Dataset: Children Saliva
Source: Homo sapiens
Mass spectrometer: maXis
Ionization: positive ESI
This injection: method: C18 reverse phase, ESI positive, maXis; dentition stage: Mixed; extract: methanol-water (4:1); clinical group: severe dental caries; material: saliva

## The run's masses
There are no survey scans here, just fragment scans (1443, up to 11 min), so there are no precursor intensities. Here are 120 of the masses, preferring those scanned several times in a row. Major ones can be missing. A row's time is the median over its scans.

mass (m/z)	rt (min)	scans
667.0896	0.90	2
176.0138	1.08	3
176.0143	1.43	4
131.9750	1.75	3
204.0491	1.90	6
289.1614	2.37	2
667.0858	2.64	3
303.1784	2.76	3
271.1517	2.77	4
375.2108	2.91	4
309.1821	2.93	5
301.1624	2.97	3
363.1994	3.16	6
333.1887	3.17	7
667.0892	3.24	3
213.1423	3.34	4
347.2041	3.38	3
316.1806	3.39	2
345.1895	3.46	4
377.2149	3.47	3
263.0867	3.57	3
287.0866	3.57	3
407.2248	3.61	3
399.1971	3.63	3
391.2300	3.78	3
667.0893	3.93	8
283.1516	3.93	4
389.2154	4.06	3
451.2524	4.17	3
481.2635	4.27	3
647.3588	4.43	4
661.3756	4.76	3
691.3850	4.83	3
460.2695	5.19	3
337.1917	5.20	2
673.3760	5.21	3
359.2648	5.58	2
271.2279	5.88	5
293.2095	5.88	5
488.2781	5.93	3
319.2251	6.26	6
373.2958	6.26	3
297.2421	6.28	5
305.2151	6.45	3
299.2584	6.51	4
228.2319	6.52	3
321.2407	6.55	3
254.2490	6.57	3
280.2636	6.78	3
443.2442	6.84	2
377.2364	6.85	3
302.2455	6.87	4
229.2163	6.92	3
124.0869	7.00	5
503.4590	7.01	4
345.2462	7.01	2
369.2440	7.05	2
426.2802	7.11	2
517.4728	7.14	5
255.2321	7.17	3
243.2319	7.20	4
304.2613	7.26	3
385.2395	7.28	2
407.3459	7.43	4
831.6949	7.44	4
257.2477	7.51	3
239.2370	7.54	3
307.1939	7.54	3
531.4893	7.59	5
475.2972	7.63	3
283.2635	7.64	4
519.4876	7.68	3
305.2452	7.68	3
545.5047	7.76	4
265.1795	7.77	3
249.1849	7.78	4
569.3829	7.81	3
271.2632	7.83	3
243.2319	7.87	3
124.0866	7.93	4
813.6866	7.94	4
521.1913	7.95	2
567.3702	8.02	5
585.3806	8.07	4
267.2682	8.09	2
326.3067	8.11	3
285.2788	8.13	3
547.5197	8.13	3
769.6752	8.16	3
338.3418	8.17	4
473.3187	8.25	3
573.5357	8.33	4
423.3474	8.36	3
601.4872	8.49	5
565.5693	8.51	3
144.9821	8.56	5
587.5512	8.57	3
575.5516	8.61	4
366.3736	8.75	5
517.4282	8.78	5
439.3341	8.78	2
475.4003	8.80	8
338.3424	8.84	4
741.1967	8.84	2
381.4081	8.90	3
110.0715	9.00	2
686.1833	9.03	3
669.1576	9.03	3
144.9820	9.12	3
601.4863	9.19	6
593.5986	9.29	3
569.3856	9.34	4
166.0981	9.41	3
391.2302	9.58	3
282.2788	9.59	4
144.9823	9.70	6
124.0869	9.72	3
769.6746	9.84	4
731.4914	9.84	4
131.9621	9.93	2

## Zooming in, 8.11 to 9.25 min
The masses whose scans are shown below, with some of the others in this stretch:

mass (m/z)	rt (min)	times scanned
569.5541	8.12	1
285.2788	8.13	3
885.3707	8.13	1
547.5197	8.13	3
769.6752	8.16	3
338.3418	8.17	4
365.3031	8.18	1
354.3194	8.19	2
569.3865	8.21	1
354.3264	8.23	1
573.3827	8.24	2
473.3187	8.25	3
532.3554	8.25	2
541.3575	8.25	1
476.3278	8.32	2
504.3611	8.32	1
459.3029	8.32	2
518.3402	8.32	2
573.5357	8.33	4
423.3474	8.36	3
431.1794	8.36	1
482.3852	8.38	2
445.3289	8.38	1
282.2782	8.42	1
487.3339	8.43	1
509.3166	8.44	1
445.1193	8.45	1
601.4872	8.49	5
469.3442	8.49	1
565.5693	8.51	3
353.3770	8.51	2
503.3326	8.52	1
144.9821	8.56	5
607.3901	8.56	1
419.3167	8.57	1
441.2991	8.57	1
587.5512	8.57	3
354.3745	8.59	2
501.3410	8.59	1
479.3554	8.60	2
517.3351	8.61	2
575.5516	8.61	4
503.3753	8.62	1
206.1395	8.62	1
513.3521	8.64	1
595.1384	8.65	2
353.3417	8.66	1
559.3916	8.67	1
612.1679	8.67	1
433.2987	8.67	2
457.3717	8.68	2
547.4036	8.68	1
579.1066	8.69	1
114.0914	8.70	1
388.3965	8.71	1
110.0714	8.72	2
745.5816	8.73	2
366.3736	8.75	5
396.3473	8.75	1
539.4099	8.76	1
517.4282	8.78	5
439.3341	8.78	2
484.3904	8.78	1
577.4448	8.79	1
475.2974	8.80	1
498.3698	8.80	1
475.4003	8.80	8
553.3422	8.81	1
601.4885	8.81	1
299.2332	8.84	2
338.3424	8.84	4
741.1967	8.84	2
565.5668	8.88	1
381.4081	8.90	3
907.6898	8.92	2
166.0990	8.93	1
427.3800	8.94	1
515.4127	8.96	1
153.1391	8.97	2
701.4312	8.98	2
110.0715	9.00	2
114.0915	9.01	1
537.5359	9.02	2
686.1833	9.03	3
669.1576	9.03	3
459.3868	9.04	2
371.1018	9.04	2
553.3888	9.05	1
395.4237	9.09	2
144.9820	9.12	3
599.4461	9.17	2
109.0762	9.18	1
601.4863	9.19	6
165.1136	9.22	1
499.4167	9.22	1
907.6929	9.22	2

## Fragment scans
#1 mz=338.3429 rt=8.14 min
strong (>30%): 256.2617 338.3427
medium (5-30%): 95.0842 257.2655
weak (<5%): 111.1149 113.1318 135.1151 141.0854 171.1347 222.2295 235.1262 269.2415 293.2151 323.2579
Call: Ion C22H44NO+, likely [M+H]+ of C22H43NO; structure open.
Peak assignments: 338.3427 precursor; 256.2617 C16H34NO+ loss of C6H10; 113.1318 C8H17+
Possible structures for C22H43NO [M+H]+ (probability): N-cyclohexylhexadecanamide, CCCCCCCCCCCCCCCC(=O)NC1CCCCC1, p=14%; none of these, p=86%

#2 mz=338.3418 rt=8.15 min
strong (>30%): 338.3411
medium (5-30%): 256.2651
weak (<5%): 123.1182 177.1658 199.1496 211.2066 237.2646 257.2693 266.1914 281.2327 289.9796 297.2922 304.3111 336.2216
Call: Ion C22H44NO+, likely [M+H]+ of C22H43NO; structure open.
Peak assignments: 338.3411 precursor; 256.2651 C16H34NO+ loss of C6H10; 211.2066 C14H27O+
Possible structures for C22H43NO [M+H]+ (probability): N-cyclohexylhexadecanamide, CCCCCCCCCCCCCCCC(=O)NC1CCCCC1, p=19%; none of these, p=81%

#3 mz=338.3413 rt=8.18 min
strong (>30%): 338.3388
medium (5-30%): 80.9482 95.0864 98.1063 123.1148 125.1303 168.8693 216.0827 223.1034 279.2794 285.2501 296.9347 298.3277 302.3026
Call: Ion formula probably C22H44NO+. Much of the strong signal is not assigned to this ion.

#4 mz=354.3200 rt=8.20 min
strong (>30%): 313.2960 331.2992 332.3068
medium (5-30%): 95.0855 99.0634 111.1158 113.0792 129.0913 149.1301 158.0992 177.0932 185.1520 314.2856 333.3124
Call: By mass alone: 111.1158 C8H15+, 95.0855 C7H11+.

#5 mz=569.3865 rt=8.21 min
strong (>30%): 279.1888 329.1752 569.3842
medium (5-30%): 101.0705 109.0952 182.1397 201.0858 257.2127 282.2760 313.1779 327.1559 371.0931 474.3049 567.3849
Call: By mass alone: 101.0705 C4H9N2O+.

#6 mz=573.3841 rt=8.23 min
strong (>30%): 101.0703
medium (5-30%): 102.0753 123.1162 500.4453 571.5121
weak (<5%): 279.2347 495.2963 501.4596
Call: By mass alone: 123.1162 C9H15+, 101.0703 C4H9N2O+.

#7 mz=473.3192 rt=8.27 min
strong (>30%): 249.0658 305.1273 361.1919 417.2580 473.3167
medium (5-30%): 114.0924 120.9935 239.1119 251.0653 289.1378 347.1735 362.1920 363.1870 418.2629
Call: Ion formula probably C31H41N2O2+. Another ion of the same compound would help confirm this.
Peak assignments: 473.3167 precursor; 361.1919 C23H25N2O2+; 347.1735 C22H23N2O2+; 305.1273 C19H17N2O2+; 249.0658 C15H9N2O2+

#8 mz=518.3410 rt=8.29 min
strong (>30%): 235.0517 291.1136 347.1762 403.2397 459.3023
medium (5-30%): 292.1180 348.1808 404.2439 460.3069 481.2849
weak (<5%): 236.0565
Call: Ion C30H49NO4P+, likely [M+NH4]+ of C30H45O4P; structure open.
Peak assignments: 459.3023 C28H44O3P+ loss of C2H5NO; 403.2397 C24H36O3P+; 347.1762 C20H28O3P+; 291.1136 C16H20O3P+; 235.0517 C12H12O3P+
Possible structures for C30H45O4P [M+NH4]+ (probability): CC(=O)OP(Oc1ccc(C(C)(C)C)cc1C(C)(C)C)Oc1ccc(C(C)(C)C)cc1C(C)(C)C (in silico), p=19%; none of these, p=81%

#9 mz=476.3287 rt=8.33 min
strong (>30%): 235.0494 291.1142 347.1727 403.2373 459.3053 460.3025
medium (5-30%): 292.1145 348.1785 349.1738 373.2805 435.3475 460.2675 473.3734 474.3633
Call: Tentatively Elacestrant, CCNCCc1ccc(CN(CC)c2cc(OC)ccc2C2CCc3cc(O)ccc3C2)cc1 (C30H38N2O2, [M+NH4]+).

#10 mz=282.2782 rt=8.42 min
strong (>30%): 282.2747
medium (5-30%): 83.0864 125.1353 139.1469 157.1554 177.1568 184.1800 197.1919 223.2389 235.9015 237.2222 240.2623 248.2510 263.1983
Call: By mass alone: 139.1469 C10H19+, 83.0864 C6H11+.

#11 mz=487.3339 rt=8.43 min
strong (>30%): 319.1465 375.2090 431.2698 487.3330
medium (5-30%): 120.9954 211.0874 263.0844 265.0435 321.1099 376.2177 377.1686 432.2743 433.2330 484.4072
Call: Ion C30H48O3P+, likely [M+H]+ of C30H47O3P; structure open. Class: Benzene and substituted derivatives.
Peak assignments: 487.3330 precursor; 431.2698 C26H40O3P+ loss of C4H8; 376.2177 C22H33O3P+•; 375.2090 C22H32O3P+; 319.1465 C18H24O3P+
Possible structures for C30H47O3P [M+H]+ (probability): CCP(=O)(Oc1ccc(C(C)(C)C)cc1C(C)(C)C)Oc1ccc(C(C)(C)C)cc1C(C)(C)C (in silico), p=13%; bis(2,4-ditert-butylphenyl) ethyl phosphite, CCOP(Oc1ccc(C(C)(C)C)cc1C(C)(C)C)Oc1ccc(C(C)(C)C)cc1C(C)(C)C, p=6%; bis(2,4-ditert-butyl-6-methylphenyl) hydrogen phosphite, Cc1cc(C(C)(C)C)cc(C(C)(C)C)c1OP(O)Oc1c(C)cc(C(C)(C)C)cc1C(C)(C)C, p=4%; none of these, p=77%

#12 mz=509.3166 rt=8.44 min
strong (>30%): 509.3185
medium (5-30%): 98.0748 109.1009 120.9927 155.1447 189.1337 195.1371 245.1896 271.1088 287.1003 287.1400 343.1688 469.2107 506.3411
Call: Comes out with scan 11, and together they fit one molecule, C30H47O3P, as [M+H]+ there and [M+Na]+ here. That would make the ion C30H47NaO3P+.

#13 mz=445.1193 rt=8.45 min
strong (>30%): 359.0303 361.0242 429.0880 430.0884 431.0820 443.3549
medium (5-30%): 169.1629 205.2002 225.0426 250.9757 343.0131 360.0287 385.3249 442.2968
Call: Reads as siloxane background ion. This scan alone may not settle the call.

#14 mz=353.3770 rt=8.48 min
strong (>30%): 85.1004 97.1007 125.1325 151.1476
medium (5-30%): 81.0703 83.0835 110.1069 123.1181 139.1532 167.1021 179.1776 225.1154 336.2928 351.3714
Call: Ion formula probably C24H49O+. This scan alone may not settle the call.

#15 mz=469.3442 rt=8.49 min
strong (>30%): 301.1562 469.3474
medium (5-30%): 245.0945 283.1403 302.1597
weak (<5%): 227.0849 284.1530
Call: Ion C27H50O4P+, likely [M+H]+ of C27H49O4P; structure open.
Peak assignments: 469.3474 precursor; 301.1562 C15H26O4P+
Possible structures for C27H49O4P [M+H]+ (probability): CCCCCCCCCCCCOP(=O)(O)Cc1cc(C(C)(C)C)c(O)c(C(C)(C)C)c1, p=46%; 2,6-ditert-butyl-4-(dihexoxyphosphorylmethyl)phenol, CCCCCCOP(=O)(Cc1cc(C(C)(C)C)c(O)c(C(C)(C)C)c1)OCCCCCC, p=18%; none of these, p=36%

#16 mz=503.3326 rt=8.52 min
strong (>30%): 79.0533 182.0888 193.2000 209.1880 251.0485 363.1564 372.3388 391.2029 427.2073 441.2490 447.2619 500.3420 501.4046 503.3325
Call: No annotation.

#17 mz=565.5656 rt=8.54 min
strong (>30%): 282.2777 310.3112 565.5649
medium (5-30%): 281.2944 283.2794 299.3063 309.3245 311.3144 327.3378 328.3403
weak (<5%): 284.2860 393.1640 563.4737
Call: Likely N-[2-(hexadecanoylamino)ethyl]octadecanamide, CCCCCCCCCCCCCCCCCC(=O)NCCNC(=O)CCCCCCCCCCCCCCC or a close isomer (C36H72N2O2, [M+H]+).
Peak assignments: 565.5649 precursor; 327.3378 C20H43N2O+; 310.3112 C20H40NO+; 309.3245 C20H41N2+; 299.3063 C18H39N2O+; 282.2777 C18H36NO+; 281.2944 C18H37N2+

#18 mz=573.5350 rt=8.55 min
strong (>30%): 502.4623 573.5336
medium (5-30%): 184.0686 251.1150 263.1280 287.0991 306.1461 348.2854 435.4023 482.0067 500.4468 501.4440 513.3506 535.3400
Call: Candidate ion formulas, none certain: C37H69N2O2+, score 0.09.

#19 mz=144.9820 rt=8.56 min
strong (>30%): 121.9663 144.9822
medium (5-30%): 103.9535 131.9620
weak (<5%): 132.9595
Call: Reads as inorganic or metal-containing ion.

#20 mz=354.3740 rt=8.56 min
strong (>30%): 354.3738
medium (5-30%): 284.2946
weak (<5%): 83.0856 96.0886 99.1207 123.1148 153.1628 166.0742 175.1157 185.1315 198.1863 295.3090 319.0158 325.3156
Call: Ion C23H48NO+, likely [M+H]+ of C23H47NO; structure open.

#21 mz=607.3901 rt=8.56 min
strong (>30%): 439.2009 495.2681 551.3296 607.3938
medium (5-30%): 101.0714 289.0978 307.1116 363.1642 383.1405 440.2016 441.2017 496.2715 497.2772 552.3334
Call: Ion C38H56O4P+, likely [M+H]+ of C38H55O4P; structure open.
Peak assignments: 607.3938 precursor; 552.3334 C34H49O4P+•; 551.3296 C34H48O4P+ loss of C4H8; 495.2681 C30H40O4P+; 439.2009 C26H32O4P+; 383.1405 C22H24O4P+; 307.1116 C23H15O+; 289.0978 C16H18O3P+
Possible structures for C38H55O4P [M+H]+ (probability): CC(C)(C)c1ccc(OP(=O)(Oc2ccc(C(C)(C)C)cc2C(C)(C)C)Oc2ccc(C(C)(C)C)cc2C(C)(C)C)cc1 (in silico), p=20%; none of these, p=80%

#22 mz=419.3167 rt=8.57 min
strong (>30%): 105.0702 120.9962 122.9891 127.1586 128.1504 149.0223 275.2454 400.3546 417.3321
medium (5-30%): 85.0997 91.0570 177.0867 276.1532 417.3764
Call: Ion formula probably C26H43O4+. Much of the strong signal is not assigned to this ion.

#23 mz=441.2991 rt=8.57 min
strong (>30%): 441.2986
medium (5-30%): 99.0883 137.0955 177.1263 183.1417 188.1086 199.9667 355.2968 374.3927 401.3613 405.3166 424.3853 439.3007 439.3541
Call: Ion formula probably C26H42NaO4+. Another ion of the same compound would help confirm this.

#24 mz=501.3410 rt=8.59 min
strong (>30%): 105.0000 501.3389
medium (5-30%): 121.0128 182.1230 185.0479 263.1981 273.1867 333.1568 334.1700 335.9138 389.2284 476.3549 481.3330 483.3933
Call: Mass differences fit HF to 481.3330.

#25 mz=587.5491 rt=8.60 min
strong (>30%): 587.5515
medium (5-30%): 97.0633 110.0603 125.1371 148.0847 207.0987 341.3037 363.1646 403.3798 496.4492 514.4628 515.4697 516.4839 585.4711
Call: Appears at about the same time as scan 17, and the two masses fit one molecule, C36H72N2O2, as [M+H]+ there and [M+Na]+ here. The ion is then C36H72N2NaO2+.

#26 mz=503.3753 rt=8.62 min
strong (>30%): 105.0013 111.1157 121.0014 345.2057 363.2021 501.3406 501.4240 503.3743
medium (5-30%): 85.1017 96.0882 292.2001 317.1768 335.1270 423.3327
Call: Ion formula probably C28H55O5S+. This scan alone may not settle the call. Much of the strong signal is not assigned to this ion.

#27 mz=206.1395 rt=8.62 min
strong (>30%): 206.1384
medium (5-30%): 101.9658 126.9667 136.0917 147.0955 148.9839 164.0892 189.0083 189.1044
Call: Ion formula probably C9H20NO4+. This scan alone may not settle the call.

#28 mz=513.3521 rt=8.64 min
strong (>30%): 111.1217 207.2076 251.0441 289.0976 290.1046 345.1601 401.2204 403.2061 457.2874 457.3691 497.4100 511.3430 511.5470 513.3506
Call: Mass differences fit C4H8 to 457.2874.

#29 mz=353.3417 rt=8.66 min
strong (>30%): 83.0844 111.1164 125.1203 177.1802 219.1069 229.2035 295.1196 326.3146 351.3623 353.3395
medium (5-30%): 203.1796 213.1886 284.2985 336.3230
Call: Ion formula probably C23H45O2+. Much of the strong signal is not assigned to this ion.

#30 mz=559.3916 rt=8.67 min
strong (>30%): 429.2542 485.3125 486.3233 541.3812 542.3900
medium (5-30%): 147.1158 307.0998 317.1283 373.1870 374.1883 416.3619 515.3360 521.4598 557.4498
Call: Candidate ion formulas, none certain: C36H51N2O3+, score 0.25. Mass differences fit H2O to 541.3812.

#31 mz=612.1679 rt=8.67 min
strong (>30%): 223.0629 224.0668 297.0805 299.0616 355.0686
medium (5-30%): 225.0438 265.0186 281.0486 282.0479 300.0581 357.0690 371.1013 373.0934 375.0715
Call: Unknown.

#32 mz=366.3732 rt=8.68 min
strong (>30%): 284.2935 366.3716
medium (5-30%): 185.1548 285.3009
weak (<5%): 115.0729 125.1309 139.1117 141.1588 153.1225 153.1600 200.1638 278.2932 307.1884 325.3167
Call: The ion is C24H48NO+.

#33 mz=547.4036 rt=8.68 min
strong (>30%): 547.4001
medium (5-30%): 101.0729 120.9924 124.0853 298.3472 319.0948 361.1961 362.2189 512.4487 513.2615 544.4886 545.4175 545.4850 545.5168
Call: Ion formula probably C30H59O6S+. This scan alone may not settle the call. Much of the strong signal is not assigned to this ion.

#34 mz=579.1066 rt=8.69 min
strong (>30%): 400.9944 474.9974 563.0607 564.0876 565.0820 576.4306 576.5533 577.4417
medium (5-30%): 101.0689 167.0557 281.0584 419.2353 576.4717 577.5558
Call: No confident match or formula.

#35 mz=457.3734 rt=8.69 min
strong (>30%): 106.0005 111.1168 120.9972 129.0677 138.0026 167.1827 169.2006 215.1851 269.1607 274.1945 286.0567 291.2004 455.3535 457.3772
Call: By mass alone: 111.1168 C8H15+.

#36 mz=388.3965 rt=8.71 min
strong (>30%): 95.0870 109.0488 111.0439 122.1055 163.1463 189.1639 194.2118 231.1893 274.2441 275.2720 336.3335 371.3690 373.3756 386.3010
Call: Mass differences fit NH3 to 371.3690. By mass alone: 109.0488 C3H9O4+.

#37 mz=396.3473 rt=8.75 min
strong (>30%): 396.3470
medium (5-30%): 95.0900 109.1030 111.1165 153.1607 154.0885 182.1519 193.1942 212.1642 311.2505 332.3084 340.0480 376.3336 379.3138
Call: Ion formula probably C24H46NO3+.

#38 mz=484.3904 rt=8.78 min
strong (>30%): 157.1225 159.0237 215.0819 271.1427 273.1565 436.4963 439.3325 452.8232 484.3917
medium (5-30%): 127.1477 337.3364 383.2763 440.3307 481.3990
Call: Candidate ion formulas, none certain: C26H56NNaO3P+, score 0.20. Mass differences fit C2H7N to 439.3325. By mass alone: 127.1477 C9H19+.

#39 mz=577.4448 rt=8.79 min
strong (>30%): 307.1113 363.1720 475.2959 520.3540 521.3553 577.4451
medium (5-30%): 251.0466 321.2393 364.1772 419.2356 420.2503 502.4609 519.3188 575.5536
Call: Not annotated.

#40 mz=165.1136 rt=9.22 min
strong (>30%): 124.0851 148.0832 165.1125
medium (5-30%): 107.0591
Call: Ion formula probably C8H13N4+. Another ion of the same compound would help confirm this.

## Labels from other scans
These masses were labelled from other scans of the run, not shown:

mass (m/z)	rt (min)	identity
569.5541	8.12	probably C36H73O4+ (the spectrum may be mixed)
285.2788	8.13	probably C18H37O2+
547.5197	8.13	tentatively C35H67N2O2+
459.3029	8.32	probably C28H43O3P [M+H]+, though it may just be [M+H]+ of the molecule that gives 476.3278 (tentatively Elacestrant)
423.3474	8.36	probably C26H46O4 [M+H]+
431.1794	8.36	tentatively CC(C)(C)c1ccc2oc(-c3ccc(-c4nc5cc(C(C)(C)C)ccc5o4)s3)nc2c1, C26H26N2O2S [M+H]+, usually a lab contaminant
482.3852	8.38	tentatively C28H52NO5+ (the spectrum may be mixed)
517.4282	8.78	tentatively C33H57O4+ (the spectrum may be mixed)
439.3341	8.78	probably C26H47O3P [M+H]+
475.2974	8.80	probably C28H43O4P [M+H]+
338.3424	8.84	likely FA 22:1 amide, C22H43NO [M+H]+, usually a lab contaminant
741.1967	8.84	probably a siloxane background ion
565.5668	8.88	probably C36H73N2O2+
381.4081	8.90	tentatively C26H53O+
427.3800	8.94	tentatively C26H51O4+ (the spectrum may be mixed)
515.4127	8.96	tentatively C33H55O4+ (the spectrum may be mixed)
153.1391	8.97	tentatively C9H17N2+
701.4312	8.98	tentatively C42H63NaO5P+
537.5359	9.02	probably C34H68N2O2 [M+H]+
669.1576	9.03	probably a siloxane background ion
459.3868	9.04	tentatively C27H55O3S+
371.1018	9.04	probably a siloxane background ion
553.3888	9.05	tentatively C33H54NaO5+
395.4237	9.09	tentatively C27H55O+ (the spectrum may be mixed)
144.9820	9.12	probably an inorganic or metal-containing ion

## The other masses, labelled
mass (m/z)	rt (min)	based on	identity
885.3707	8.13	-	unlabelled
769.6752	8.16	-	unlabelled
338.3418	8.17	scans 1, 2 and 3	probably C22H43NO [M+H]+
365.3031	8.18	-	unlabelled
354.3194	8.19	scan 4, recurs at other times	unlabelled (perhaps background, or a peak's tail)
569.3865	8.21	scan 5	unlabelled
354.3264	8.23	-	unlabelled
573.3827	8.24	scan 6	unlabelled
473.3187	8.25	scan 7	tentatively C31H41N2O2+
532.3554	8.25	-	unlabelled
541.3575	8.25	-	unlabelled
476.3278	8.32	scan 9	tentatively Elacestrant, C30H38N2O2 [M+NH4]+
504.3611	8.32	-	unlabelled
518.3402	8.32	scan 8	probably C30H45O4P [M+NH4]+
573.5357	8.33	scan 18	unlabelled
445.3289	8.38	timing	probably [M+Na]+ of the molecule that gives 423.3474 (C26H46O4)
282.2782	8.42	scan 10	unlabelled
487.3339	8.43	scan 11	probably C30H47O3P [M+H]+
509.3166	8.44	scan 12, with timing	probably [M+Na]+ of the molecule that gives 487.3339 (C30H47O3P)
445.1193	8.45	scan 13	probably a siloxane background ion
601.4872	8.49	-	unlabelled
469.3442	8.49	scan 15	probably C27H49O4P [M+H]+
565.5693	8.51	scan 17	likely N-[2-(hexadecanoylamino)ethyl]octadecanamide or an isomer, C36H72N2O2 [M+H]+, usually a lab contaminant
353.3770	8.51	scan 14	tentatively C24H49O+
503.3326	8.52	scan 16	unlabelled
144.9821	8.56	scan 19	probably an inorganic or metal-containing ion
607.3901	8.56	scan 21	probably C38H55O4P [M+H]+
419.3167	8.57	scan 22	tentatively C26H43O4+ (the spectrum may be mixed)
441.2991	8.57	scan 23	tentatively C26H42NaO4+
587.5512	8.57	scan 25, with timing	probably [M+Na]+ of the molecule that gives 565.5693 (likely N-[2-(hexadecanoylamino)ethyl]octadecanamide or an isomer), usually a lab contaminant
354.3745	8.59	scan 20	probably C23H47NO [M+H]+
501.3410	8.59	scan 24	unlabelled
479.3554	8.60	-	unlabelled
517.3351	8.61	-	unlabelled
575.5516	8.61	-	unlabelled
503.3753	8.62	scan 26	tentatively C28H55O5S+ (the spectrum may be mixed)
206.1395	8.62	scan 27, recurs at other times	tentatively C9H20NO4+ (perhaps background, or a peak's tail)
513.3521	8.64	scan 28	unlabelled
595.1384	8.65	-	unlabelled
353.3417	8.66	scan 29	tentatively C23H45O2+ (the spectrum may be mixed)
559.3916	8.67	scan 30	unlabelled
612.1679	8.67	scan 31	unlabelled
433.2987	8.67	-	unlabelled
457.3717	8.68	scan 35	unlabelled
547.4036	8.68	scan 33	tentatively C30H59O6S+ (the spectrum may be mixed)
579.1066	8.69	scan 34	unlabelled
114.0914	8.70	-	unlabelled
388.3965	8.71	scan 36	unlabelled
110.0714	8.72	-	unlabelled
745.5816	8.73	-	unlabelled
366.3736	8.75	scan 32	probably C24H48NO+
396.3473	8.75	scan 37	tentatively C24H46NO3+
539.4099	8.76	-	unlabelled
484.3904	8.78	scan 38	unlabelled
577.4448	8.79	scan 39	unlabelled
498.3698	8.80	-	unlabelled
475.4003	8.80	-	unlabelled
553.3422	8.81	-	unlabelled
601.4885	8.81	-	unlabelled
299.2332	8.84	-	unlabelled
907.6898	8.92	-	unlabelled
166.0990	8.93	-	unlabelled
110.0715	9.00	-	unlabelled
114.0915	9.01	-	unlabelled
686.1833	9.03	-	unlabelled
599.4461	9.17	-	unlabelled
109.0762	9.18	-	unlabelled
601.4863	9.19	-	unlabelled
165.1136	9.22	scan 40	tentatively C8H13N4+
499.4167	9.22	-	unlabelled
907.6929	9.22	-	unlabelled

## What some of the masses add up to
- At 8.36 min, 2 masses probably come from one molecule, C26H46O4: 423.3474 [M+H]+ and 445.3289 [M+Na]+.
- At 8.43 min, 2 masses probably come from one molecule, C30H47O3P: 487.3339 [M+H]+ and 509.3166 [M+Na]+.
- At 8.51 min, 2 masses probably come from one molecule, likely N-[2-(hexadecanoylamino)ethyl]octadecanamide or an isomer (C36H72N2O2), usually a lab contaminant: 565.5693 [M+H]+ and 587.5512 [M+Na]+.